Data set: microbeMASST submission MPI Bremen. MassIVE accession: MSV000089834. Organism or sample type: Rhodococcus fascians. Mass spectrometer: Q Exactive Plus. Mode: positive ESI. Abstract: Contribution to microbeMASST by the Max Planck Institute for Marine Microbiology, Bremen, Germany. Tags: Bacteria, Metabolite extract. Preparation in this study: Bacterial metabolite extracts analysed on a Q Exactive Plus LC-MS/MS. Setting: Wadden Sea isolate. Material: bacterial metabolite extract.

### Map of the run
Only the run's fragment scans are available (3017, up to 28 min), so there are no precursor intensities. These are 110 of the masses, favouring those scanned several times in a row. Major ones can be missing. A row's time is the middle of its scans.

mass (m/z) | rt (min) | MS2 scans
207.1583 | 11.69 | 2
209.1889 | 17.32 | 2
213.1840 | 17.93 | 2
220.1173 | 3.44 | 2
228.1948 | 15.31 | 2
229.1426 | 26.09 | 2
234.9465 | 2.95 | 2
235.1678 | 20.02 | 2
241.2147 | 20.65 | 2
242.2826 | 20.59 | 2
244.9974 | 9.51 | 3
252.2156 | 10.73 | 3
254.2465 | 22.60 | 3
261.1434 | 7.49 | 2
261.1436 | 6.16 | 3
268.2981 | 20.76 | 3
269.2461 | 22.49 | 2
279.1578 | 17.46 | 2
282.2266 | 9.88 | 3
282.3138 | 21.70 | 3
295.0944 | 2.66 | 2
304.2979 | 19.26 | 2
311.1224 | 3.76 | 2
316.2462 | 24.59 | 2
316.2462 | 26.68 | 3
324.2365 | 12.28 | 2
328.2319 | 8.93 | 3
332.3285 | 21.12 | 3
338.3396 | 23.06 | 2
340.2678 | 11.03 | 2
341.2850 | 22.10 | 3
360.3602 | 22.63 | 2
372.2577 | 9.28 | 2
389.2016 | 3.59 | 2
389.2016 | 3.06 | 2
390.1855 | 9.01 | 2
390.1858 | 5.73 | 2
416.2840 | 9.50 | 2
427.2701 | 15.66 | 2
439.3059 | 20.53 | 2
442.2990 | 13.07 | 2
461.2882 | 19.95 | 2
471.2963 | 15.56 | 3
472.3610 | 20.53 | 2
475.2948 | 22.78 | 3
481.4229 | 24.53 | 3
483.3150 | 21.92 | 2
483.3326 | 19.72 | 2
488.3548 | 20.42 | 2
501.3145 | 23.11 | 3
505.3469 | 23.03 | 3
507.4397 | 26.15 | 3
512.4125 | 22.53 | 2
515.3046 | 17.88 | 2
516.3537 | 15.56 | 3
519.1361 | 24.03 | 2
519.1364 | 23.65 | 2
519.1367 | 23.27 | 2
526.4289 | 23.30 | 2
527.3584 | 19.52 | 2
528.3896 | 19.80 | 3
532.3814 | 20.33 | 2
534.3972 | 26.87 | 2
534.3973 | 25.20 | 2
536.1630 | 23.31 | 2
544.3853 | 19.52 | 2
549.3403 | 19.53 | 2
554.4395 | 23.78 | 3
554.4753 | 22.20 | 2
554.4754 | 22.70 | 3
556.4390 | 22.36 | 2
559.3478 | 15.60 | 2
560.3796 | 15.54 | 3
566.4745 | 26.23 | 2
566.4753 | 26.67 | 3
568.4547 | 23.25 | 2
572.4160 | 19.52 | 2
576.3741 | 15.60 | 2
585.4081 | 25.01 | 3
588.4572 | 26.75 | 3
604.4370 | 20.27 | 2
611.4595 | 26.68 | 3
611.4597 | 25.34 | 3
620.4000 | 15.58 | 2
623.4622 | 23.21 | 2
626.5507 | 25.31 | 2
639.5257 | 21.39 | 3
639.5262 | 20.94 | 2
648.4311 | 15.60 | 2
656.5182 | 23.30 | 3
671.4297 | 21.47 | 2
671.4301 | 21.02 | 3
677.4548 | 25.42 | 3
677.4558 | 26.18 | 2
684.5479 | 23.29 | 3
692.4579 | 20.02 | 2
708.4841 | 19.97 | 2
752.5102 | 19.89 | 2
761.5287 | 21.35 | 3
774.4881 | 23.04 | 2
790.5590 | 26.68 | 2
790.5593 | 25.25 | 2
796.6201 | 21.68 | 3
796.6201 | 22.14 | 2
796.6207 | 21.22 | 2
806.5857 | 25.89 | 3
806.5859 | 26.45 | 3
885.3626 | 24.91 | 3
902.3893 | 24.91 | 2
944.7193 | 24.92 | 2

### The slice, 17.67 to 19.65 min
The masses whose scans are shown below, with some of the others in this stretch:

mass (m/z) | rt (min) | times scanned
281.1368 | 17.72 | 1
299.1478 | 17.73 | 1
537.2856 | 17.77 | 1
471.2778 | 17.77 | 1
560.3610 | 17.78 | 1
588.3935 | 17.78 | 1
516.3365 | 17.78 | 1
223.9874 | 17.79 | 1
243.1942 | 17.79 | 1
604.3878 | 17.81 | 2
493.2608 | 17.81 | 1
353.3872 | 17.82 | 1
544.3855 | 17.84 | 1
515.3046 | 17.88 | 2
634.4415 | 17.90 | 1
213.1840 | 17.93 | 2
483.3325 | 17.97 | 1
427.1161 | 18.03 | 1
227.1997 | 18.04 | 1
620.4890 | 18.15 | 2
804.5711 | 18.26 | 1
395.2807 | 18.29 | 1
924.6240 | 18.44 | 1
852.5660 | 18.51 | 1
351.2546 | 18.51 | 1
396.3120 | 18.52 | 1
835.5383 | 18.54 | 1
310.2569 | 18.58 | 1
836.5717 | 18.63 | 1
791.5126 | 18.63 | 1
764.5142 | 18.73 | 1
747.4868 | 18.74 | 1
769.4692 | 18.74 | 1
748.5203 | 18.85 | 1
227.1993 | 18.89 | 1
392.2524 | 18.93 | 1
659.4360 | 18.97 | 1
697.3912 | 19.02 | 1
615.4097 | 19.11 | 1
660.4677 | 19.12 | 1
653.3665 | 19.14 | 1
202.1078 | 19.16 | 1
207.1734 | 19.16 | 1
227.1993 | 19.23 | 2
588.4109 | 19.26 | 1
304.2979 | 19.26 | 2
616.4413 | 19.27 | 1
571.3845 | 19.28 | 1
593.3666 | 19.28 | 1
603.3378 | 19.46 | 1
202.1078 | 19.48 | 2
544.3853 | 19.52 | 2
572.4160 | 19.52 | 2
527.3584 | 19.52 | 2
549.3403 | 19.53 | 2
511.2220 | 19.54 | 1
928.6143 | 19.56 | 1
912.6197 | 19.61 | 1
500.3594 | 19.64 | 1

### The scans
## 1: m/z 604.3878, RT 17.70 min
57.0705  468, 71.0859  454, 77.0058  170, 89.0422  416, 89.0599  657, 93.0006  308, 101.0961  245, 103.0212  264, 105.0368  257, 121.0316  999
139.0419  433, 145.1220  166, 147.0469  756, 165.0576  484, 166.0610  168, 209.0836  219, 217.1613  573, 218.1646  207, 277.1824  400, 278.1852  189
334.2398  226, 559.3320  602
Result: Precursor loses C2H7N to 559.3320. Low-mass fragments fit 145.1220 C8H17O2+, 101.0961 C6H13O+, 89.0599 C4H9O2+, 71.0859 C5H11+, 57.0705 C4H9+. Often a marker: 89.0599 (polyethylene glycol unit); isomers are possible. No formula scored well. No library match.

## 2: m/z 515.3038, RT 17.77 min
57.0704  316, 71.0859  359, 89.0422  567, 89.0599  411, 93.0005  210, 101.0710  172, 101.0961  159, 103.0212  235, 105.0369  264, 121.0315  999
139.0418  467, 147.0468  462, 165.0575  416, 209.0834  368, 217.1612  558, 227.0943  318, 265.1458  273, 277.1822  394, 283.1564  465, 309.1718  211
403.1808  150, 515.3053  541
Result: Low-mass fragments fit 101.0961 C6H13O+, 101.0710 C4H9N2O+, 89.0599 C4H9O2+, 71.0859 C5H11+, 57.0704 C4H9+. Often a marker: 89.0599 (polyethylene glycol unit); isomers are possible. No formula scored well. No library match.

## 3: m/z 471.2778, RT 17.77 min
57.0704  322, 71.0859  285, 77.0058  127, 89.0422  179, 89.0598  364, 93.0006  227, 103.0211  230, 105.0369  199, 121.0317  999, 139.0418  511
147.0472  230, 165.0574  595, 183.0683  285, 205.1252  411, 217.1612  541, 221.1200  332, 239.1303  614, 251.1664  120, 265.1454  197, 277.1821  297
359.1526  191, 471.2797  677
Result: Low-mass fragments fit 89.0598 C4H9O2+, 71.0859 C5H11+, 57.0704 C4H9+. Often a marker: 89.0598 (polyethylene glycol unit); isomers are possible. No formula scored well. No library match.

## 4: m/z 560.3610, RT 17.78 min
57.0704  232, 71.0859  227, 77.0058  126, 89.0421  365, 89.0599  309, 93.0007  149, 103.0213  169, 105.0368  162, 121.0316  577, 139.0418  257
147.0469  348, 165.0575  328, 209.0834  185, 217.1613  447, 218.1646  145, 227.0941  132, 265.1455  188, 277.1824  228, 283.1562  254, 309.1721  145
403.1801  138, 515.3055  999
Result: Precursor loses C2H7N to 515.3055. Low-mass fragments fit 89.0599 C4H9O2+, 71.0859 C5H11+, 57.0704 C4H9+. Often a marker: 89.0599 (polyethylene glycol unit); isomers are possible. No formula scored well. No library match.

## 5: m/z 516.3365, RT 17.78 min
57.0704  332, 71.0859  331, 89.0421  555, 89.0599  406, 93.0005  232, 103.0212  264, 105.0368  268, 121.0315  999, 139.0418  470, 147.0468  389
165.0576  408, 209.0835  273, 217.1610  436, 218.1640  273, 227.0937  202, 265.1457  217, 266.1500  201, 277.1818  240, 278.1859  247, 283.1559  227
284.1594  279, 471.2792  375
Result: Low-mass fragments fit 89.0599 C4H9O2+, 71.0859 C5H11+, 57.0704 C4H9+. Often a marker: 89.0599 (polyethylene glycol unit); isomers are possible. No formula scored well. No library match.

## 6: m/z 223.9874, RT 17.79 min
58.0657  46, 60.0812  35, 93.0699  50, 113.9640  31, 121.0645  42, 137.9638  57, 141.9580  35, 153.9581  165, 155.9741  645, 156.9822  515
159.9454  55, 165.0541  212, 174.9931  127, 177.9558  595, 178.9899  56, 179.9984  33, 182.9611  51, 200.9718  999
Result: Likely inorganic or metal-containing ion. Confidence 0.80.

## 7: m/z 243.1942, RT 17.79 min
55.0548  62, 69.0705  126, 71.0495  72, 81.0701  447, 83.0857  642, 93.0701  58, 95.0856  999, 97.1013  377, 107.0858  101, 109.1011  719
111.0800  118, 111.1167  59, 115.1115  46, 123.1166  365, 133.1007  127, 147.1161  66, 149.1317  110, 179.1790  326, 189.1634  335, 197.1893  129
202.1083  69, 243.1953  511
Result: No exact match. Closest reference: Brassylic acid, O=C(O)CCCCCCCCCCCC(=O)O ([M+H-H2O]+ 227.1642), shifted by +16.0313 (+CH4). That gives C14H27O3+. The formula is firmer than the structure.
Annotated peaks: 81.0701 C6H9+; 83.0857 C6H11+; 93.0701 C7H9+; 95.0856 C7H11+; 97.1013 C7H13+; 107.0858 C8H11+; 109.1011 C8H13+; 111.0800 C7H11O+; 111.1167 C8H15+; 115.1115 C7H15O+; 133.1007 C10H13+; 147.1161 C11H15+; 149.1317 C11H17+; 179.1790 C13H23+ (loss of CH2O2 + H2O); 189.1634 C14H21+ (loss of 3 H2O); 197.1893 C13H25O+ (loss of CH2O2); 243.1953 precursor

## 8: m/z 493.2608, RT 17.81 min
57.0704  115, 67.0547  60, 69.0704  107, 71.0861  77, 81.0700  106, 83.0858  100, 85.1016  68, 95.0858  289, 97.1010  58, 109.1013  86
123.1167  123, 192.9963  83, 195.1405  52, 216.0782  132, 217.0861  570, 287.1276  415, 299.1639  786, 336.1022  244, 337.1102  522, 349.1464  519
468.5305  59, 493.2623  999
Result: Low-mass fragments fit 109.1013 C8H13+, 97.1010 C7H13+, 95.0858 C7H11+, 85.1016 C6H13+, 83.0858 C6H11+, 81.0700 C6H9+, 71.0861 C5H11+, 69.0704 C5H9+, 67.0547 C5H7+, 57.0704 C4H9+. Ranked ion formulas (unconfirmed): C27H41O6S+, score 0.10. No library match.

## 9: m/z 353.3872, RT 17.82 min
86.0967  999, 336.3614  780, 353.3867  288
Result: Composition C23H49N2+; not identified further. Confidence 0.98.
Candidates for C23H48N2 [M+H]+, with the chance of each: N'-[(Z)-octadec-9-enyl]pentane-1,5-diamine, CCCCCCCCC=CCCCCCCCCNCCCCCN 0.34; 2-ethyl-N'-octadec-9-enylpropane-1,3-diamine, CCCCCCCCC=CCCCCCCCCNCC(CC)CN 0.03; something else 0.63
Annotated peaks: 86.0967 C5H12N+; 336.3614 C23H46N+ (loss of NH3); 353.3867 precursor

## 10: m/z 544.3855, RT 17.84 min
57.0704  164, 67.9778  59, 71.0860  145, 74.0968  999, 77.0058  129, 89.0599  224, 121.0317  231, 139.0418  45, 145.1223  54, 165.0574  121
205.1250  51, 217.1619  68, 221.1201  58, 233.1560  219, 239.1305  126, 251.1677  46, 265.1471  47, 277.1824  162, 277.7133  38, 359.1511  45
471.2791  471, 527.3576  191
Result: Low-mass fragments fit 145.1223 C8H17O2+, 89.0599 C4H9O2+, 74.0968 C4H12N+, 71.0860 C5H11+, 57.0704 C4H9+. Often a marker: 89.0599 (polyethylene glycol unit); isomers are possible. No formula scored well. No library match.

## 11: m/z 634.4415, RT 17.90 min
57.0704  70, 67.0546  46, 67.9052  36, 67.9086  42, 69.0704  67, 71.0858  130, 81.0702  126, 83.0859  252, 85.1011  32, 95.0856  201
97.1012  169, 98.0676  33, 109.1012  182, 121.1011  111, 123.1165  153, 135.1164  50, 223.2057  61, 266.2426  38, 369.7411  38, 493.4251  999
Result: [M+H]+ of PE 28:1, C33H64NO8P (rule-based lipid annotation). Sum composition; the individual chains are not resolved.
Annotated peaks: 57.0704 C4H9+; 67.0546 C5H7+; 69.0704 C5H9+; 71.0858 C5H11+; 81.0702 C6H9+; 83.0859 C6H11+; 95.0856 C7H11+; 97.1012 C7H13+; 109.1012 C8H13+; 121.1011 C9H13+; 135.1164 C10H15+; 223.2057 C15H27O+; 493.4251 C31H57O4+

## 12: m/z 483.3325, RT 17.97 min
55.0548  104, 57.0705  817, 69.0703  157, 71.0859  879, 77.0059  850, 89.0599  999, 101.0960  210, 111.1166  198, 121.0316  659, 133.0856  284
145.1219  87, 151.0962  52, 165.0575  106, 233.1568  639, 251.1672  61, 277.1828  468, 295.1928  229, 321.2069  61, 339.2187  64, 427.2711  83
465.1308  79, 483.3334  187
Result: Tentative composition C24H51O7S+. Confidence 0.63.
Annotated peaks: 55.0548 C4H7+; 57.0705 C4H9+; 69.0703 C5H9+; 71.0859 C5H11+; 77.0059 C2H5OS+; 101.0960 C6H13O+; 111.1166 C8H15+; 121.0316 C4H9O2S+; 145.1219 C8H17O2+; 151.0962 C6H15O4+; 165.0575 C6H13O3S+; 233.1568 C12H25O2S+; 251.1672 C12H27O3S+; 277.1828 C14H29O3S+; 295.1928 C14H31O4S+; 339.2187 C16H35O5S+; 427.2711 C20H43O7S+ (loss of C4H8); 483.3334 precursor

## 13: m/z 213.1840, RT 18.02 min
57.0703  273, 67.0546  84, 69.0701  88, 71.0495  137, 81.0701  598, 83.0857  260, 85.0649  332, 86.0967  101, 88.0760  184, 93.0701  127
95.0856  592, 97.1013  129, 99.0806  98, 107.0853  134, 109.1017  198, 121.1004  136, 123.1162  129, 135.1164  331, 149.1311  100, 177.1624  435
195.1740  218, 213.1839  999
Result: Precursor loses H2O to 195.1740. Low-mass fragments fit 109.1017 C8H13+, 99.0806 C6H11O+, 97.1013 C7H13+, 95.0856 C7H11+, 85.0649 C5H9O+, 83.0857 C6H11+, 81.0701 C6H9+, 71.0495 C4H7O+, 69.0701 C5H9+, 67.0546 C5H7+, 57.0703 C4H9+. No formula scored well. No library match.

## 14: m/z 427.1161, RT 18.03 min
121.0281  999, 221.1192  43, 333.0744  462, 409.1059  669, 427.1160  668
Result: Tentative composition C26H19O6+. Confidence 0.56.
Annotated peaks: 121.0281 C7H5O2+; 333.0744 C20H13O5+ (loss of C6H6O); 409.1059 C26H17O5+ (loss of H2O); 427.1160 precursor

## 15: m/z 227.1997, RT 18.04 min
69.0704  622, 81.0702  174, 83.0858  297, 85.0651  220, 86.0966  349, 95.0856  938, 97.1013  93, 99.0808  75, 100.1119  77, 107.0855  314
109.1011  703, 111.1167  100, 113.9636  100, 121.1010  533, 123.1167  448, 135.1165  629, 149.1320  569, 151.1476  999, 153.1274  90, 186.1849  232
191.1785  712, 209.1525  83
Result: Precursor loses 2 H2O to 191.1785. Low-mass fragments fit 153.1274 C10H17O+, 151.1476 C11H19+, 111.1167 C8H15+, 109.1011 C8H13+, 99.0808 C6H11O+, 97.1013 C7H13+, 95.0856 C7H11+, 85.0651 C5H9O+, 83.0858 C6H11+, 81.0702 C6H9+, 69.0704 C5H9+. No formula scored well. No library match.

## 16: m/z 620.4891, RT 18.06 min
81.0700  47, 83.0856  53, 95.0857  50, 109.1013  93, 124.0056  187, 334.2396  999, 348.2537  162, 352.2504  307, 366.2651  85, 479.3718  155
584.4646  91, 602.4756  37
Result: [M+H]+ of C34H69NO6S; a weak lead is Sulfobacin A, CC(C)CCCCCCCCCCCC(O)CC(=O)NC(CS(=O)(=O)O)C(O)CCCCCCCCCCCC(C)C or something close to it. Confidence 0.52. Likely class: Fatty Acyls.
Annotated peaks: 81.0700 C6H9+; 83.0856 C6H11+; 95.0857 C7H11+; 109.1013 C8H13+; 124.0056 C2H6NO3S+; 334.2396 C17H36NO3S+; 352.2504 C17H38NO4S+; 366.2651 C18H40NO4S+

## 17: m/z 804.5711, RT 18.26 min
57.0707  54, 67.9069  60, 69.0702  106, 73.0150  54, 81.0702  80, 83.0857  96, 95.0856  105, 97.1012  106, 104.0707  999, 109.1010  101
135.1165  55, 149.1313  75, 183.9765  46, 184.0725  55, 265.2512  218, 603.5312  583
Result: Likely formula C43H82NO10P ([M+H]+, ion C43H83NO10P+). Confidence 0.91. Likely class: Glycerophospholipids.
Annotated peaks: 57.0707 C4H9+; 69.0702 C5H9+; 81.0702 C6H9+; 83.0857 C6H11+; 95.0856 C7H11+; 97.1012 C7H13+; 104.0707 C4H10NO2+; 109.1010 C8H13+; 135.1165 C10H15+; 149.1313 C11H17+; 184.0725 C5H15NO4P+; 265.2512 C18H33O+; 603.5312 C39H71O4+

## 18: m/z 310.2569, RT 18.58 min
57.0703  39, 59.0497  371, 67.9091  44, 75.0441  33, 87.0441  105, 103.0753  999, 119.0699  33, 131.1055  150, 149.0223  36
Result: Likely formula C15H32O5 ([M+NH4]+, ion C15H36NO5+). Confidence 0.96. Likely class: Organooxygen compounds.
Candidates for C15H32O5 [M+NH4]+, with the chance of each: CCCCOCCOCCOCOCCOCCCC (in silico) 0.19; something else 0.81
Annotated peaks: 59.0497 C3H7O+; 87.0441 C4H7O2+; 103.0753 C5H11O2+; 131.1055 C7H15O2+

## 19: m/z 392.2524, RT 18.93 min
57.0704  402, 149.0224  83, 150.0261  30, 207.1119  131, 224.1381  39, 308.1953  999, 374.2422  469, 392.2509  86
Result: Tentative composition C21H34N3O4+. Confidence 0.75.
Annotated peaks: 57.0704 C4H9+; 149.0224 C8H5O3+; 207.1119 C11H15N2O2+; 308.1953 C16H26N3O3+ (loss of C5H8O); 374.2422 C21H32N3O3+ (loss of H2O); 392.2509 precursor

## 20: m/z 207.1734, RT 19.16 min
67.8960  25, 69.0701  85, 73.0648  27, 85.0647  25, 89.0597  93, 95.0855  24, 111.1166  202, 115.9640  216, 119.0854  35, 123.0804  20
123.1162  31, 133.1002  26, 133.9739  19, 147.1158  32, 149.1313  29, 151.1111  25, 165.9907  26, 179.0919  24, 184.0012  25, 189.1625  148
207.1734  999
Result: Composition C14H23O+; not identified further. Confidence 1.00.
Annotated peaks: 69.0701 C5H9+; 73.0648 C4H9O+; 85.0647 C5H9O+; 95.0855 C7H11+; 111.1166 C8H15+ (loss of C6H8O); 119.0854 C9H11+ (loss of C5H12O); 123.0804 C8H11O+ (loss of C6H12); 133.1002 C10H13+ (loss of C4H10O); 147.1158 C11H15+ (loss of C3H8O); 149.1313 C11H17+ (loss of C3H6O); 151.1111 C10H15O+ (loss of C4H8); 189.1625 C14H21+ (loss of H2O); 207.1734 precursor

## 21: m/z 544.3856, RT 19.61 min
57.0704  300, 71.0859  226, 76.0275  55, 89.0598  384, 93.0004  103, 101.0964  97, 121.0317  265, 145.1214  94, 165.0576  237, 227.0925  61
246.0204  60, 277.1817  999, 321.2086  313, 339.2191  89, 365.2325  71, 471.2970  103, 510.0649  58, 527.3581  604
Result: Likely formula C26H54O8S ([M+NH4]+, ion C26H58NO8S+). Confidence 0.81.
Candidates for C26H54O8S [M+NH4]+, with the chance of each: CCCCCCCCCCCCS(=O)(=O)OCCOCCOCCOCCOCCOCCCC (in silico) 0.08; CCCCCCCCCCS(=O)(=O)CCOCCOCCOCCOCCOCCOCCCC (in silico) 0.07; something else 0.85
Annotated peaks: 57.0704 C4H9+; 71.0859 C5H11+; 89.0598 C4H9O2+; 93.0004 C2H5O2S+; 101.0964 C6H13O+; 121.0317 C4H9O2S+; 145.1214 C8H17O2+; 165.0576 C6H13O3S+; 339.2191 C16H35O5S+; 471.2970 C22H47O8S+ (loss of C4H11N); 527.3581 C26H55O8S+ (loss of NH3)

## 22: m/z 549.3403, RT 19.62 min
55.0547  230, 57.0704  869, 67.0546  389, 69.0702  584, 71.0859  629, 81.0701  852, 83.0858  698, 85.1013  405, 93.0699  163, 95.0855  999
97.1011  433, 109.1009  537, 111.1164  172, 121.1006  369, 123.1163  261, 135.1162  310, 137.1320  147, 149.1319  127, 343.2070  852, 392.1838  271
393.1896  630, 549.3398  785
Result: Comes out with scan 21, and together they fit one molecule, C26H54O8S, as [M+NH4]+ there and [M+Na]+ here. That would make the ion C26H54NaO8S+.
Annotated peaks: 55.0547 C4H7+; 57.0704 C4H9+; 67.0546 C5H7+; 69.0702 C5H9+; 71.0859 C5H11+; 81.0701 C6H9+; 83.0858 C6H11+; 85.1013 C6H13+; 93.0699 C7H9+; 95.0855 C7H11+; 97.1011 C7H13+; 109.1009 C8H13+; 111.1164 C8H15+; 121.1006 C9H13+; 135.1162 C10H15+; 137.1320 C10H17+; 149.1319 C11H17+; 393.1896 C16H34NaO7S+; 549.3398 precursor

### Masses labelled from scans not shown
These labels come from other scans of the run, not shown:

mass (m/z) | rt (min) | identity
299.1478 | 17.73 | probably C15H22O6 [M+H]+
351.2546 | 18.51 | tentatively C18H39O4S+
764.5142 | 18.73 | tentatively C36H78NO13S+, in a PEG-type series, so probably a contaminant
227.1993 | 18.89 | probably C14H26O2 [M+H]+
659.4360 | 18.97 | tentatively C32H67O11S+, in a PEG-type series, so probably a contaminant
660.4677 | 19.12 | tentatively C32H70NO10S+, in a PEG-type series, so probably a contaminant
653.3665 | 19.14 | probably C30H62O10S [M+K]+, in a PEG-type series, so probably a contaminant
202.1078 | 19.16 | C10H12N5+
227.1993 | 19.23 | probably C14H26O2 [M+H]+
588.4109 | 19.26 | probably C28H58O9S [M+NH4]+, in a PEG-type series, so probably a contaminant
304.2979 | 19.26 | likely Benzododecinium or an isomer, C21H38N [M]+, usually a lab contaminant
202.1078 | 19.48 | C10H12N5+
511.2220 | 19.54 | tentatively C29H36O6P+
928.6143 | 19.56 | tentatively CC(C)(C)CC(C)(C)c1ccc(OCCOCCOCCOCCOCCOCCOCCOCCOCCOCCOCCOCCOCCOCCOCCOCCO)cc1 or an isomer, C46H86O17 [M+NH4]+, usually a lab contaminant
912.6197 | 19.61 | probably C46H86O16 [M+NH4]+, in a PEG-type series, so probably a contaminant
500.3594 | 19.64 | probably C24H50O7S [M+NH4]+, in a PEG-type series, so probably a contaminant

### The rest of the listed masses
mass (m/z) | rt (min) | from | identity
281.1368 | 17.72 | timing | probably [M+H-H2O]+ of the molecule that gives 299.1478 (C15H22O6)
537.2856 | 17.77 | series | probably a PEG-type polymer or detergent, in a series 44.026 Da apart in neutral mass
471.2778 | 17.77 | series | probably a PEG-type polymer or detergent, in a series 44.026 Da apart in neutral mass
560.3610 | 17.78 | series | probably a PEG-type polymer or detergent, in a series 44.026 Da apart in neutral mass
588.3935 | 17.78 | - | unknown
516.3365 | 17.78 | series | probably a PEG-type polymer or detergent, in a series 44.026 Da apart in neutral mass
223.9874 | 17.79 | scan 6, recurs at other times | probably an inorganic or metal-containing ion (perhaps background, or a peak's tail)
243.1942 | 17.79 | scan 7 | C14H27O3+
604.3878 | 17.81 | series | probably a PEG-type polymer or detergent, in a series 44.026 Da apart in neutral mass
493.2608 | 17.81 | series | probably a PEG-type polymer or detergent, in a series 44.026 Da apart in neutral mass
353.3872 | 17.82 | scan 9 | C23H49N2+
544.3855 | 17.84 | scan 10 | unknown
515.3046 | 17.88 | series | probably a PEG-type polymer or detergent, in a series 44.026 Da apart in neutral mass
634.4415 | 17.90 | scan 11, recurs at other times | PE 28:1, C33H64NO8P [M+H]+ (perhaps background, or a peak's tail)
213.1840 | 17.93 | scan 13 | unknown
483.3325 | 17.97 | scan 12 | tentatively C24H51O7S+
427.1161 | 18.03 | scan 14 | tentatively C26H19O6+
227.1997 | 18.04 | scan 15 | unknown
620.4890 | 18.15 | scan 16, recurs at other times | tentatively Sulfobacin A or an isomer, C34H69NO6S [M+H]+ (perhaps background, or a peak's tail)
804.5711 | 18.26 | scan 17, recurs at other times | probably C43H82NO10P [M+H]+ (perhaps background, or a peak's tail)
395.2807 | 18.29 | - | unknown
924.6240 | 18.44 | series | probably a PEG-type polymer or detergent, in a series 44.026 Da apart in neutral mass
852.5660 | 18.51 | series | probably a PEG-type polymer or detergent, in a series 44.026 Da apart in neutral mass
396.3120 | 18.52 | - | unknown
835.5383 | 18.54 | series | probably a PEG-type polymer or detergent, in a series 44.026 Da apart in neutral mass
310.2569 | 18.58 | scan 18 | probably C15H32O5 [M+NH4]+
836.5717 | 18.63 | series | probably a PEG-type polymer or detergent, in a series 44.026 Da apart in neutral mass
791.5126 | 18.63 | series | probably a PEG-type polymer or detergent, in a series 44.026 Da apart in neutral mass
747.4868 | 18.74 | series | probably a PEG-type polymer or detergent, in a series 44.026 Da apart in neutral mass
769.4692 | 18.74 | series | probably a PEG-type polymer or detergent, in a series 44.026 Da apart in neutral mass
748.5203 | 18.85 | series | probably a PEG-type polymer or detergent, in a series 44.026 Da apart in neutral mass
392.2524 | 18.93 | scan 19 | tentatively C21H34N3O4+
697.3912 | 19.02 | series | probably a PEG-type polymer or detergent, in a series 44.026 Da apart in neutral mass
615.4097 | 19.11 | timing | probably [M+H]+ of the molecule that gives 653.3665 (C30H62O10S), in a PEG-type series, so probably a contaminant
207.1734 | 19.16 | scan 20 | C14H23O+
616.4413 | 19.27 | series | probably a PEG-type polymer or detergent, in a series 44.026 Da apart in neutral mass
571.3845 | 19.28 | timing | probably [M+H]+ of the molecule that gives 588.4109 (C28H58O9S), in a PEG-type series, so probably a contaminant
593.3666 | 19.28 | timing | probably [M+Na]+ of the molecule that gives 588.4109 (C28H58O9S), in a PEG-type series, so probably a contaminant
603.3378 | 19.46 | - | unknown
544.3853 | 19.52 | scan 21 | probably C26H54O8S [M+NH4]+, in a PEG-type series, so probably a contaminant
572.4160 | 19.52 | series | probably a PEG-type polymer or detergent, in a series 44.026 Da apart in neutral mass
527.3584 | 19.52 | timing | probably [M+H]+ of the molecule that gives 544.3853 (C26H54O8S), in a PEG-type series, so probably a contaminant
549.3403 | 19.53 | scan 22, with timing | probably [M+Na]+ of the molecule that gives 544.3853 (C26H54O8S), in a PEG-type series, so probably a contaminant

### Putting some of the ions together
- At 17.73 min, 2 masses probably come from one molecule, C15H22O6: 299.1478 [M+H]+ and 281.1368 [M+H-H2O]+.
- At 19.14 min, 2 masses probably come from one molecule, C30H62O10S, in a PEG-type series, so probably a contaminant: 653.3665 [M+K]+ and 615.4097 [M+H]+.
- At 19.26 min, 3 masses probably come from one molecule, C28H58O9S, in a PEG-type series, so probably a contaminant: 588.4109 [M+NH4]+, 571.3845 [M+H]+ and 593.3666 [M+Na]+.
- At 19.52 min, 3 masses probably come from one molecule, C26H54O8S, in a PEG-type series, so probably a contaminant: 544.3853 [M+NH4]+, 527.3584 [M+H]+ and 549.3403 [M+Na]+.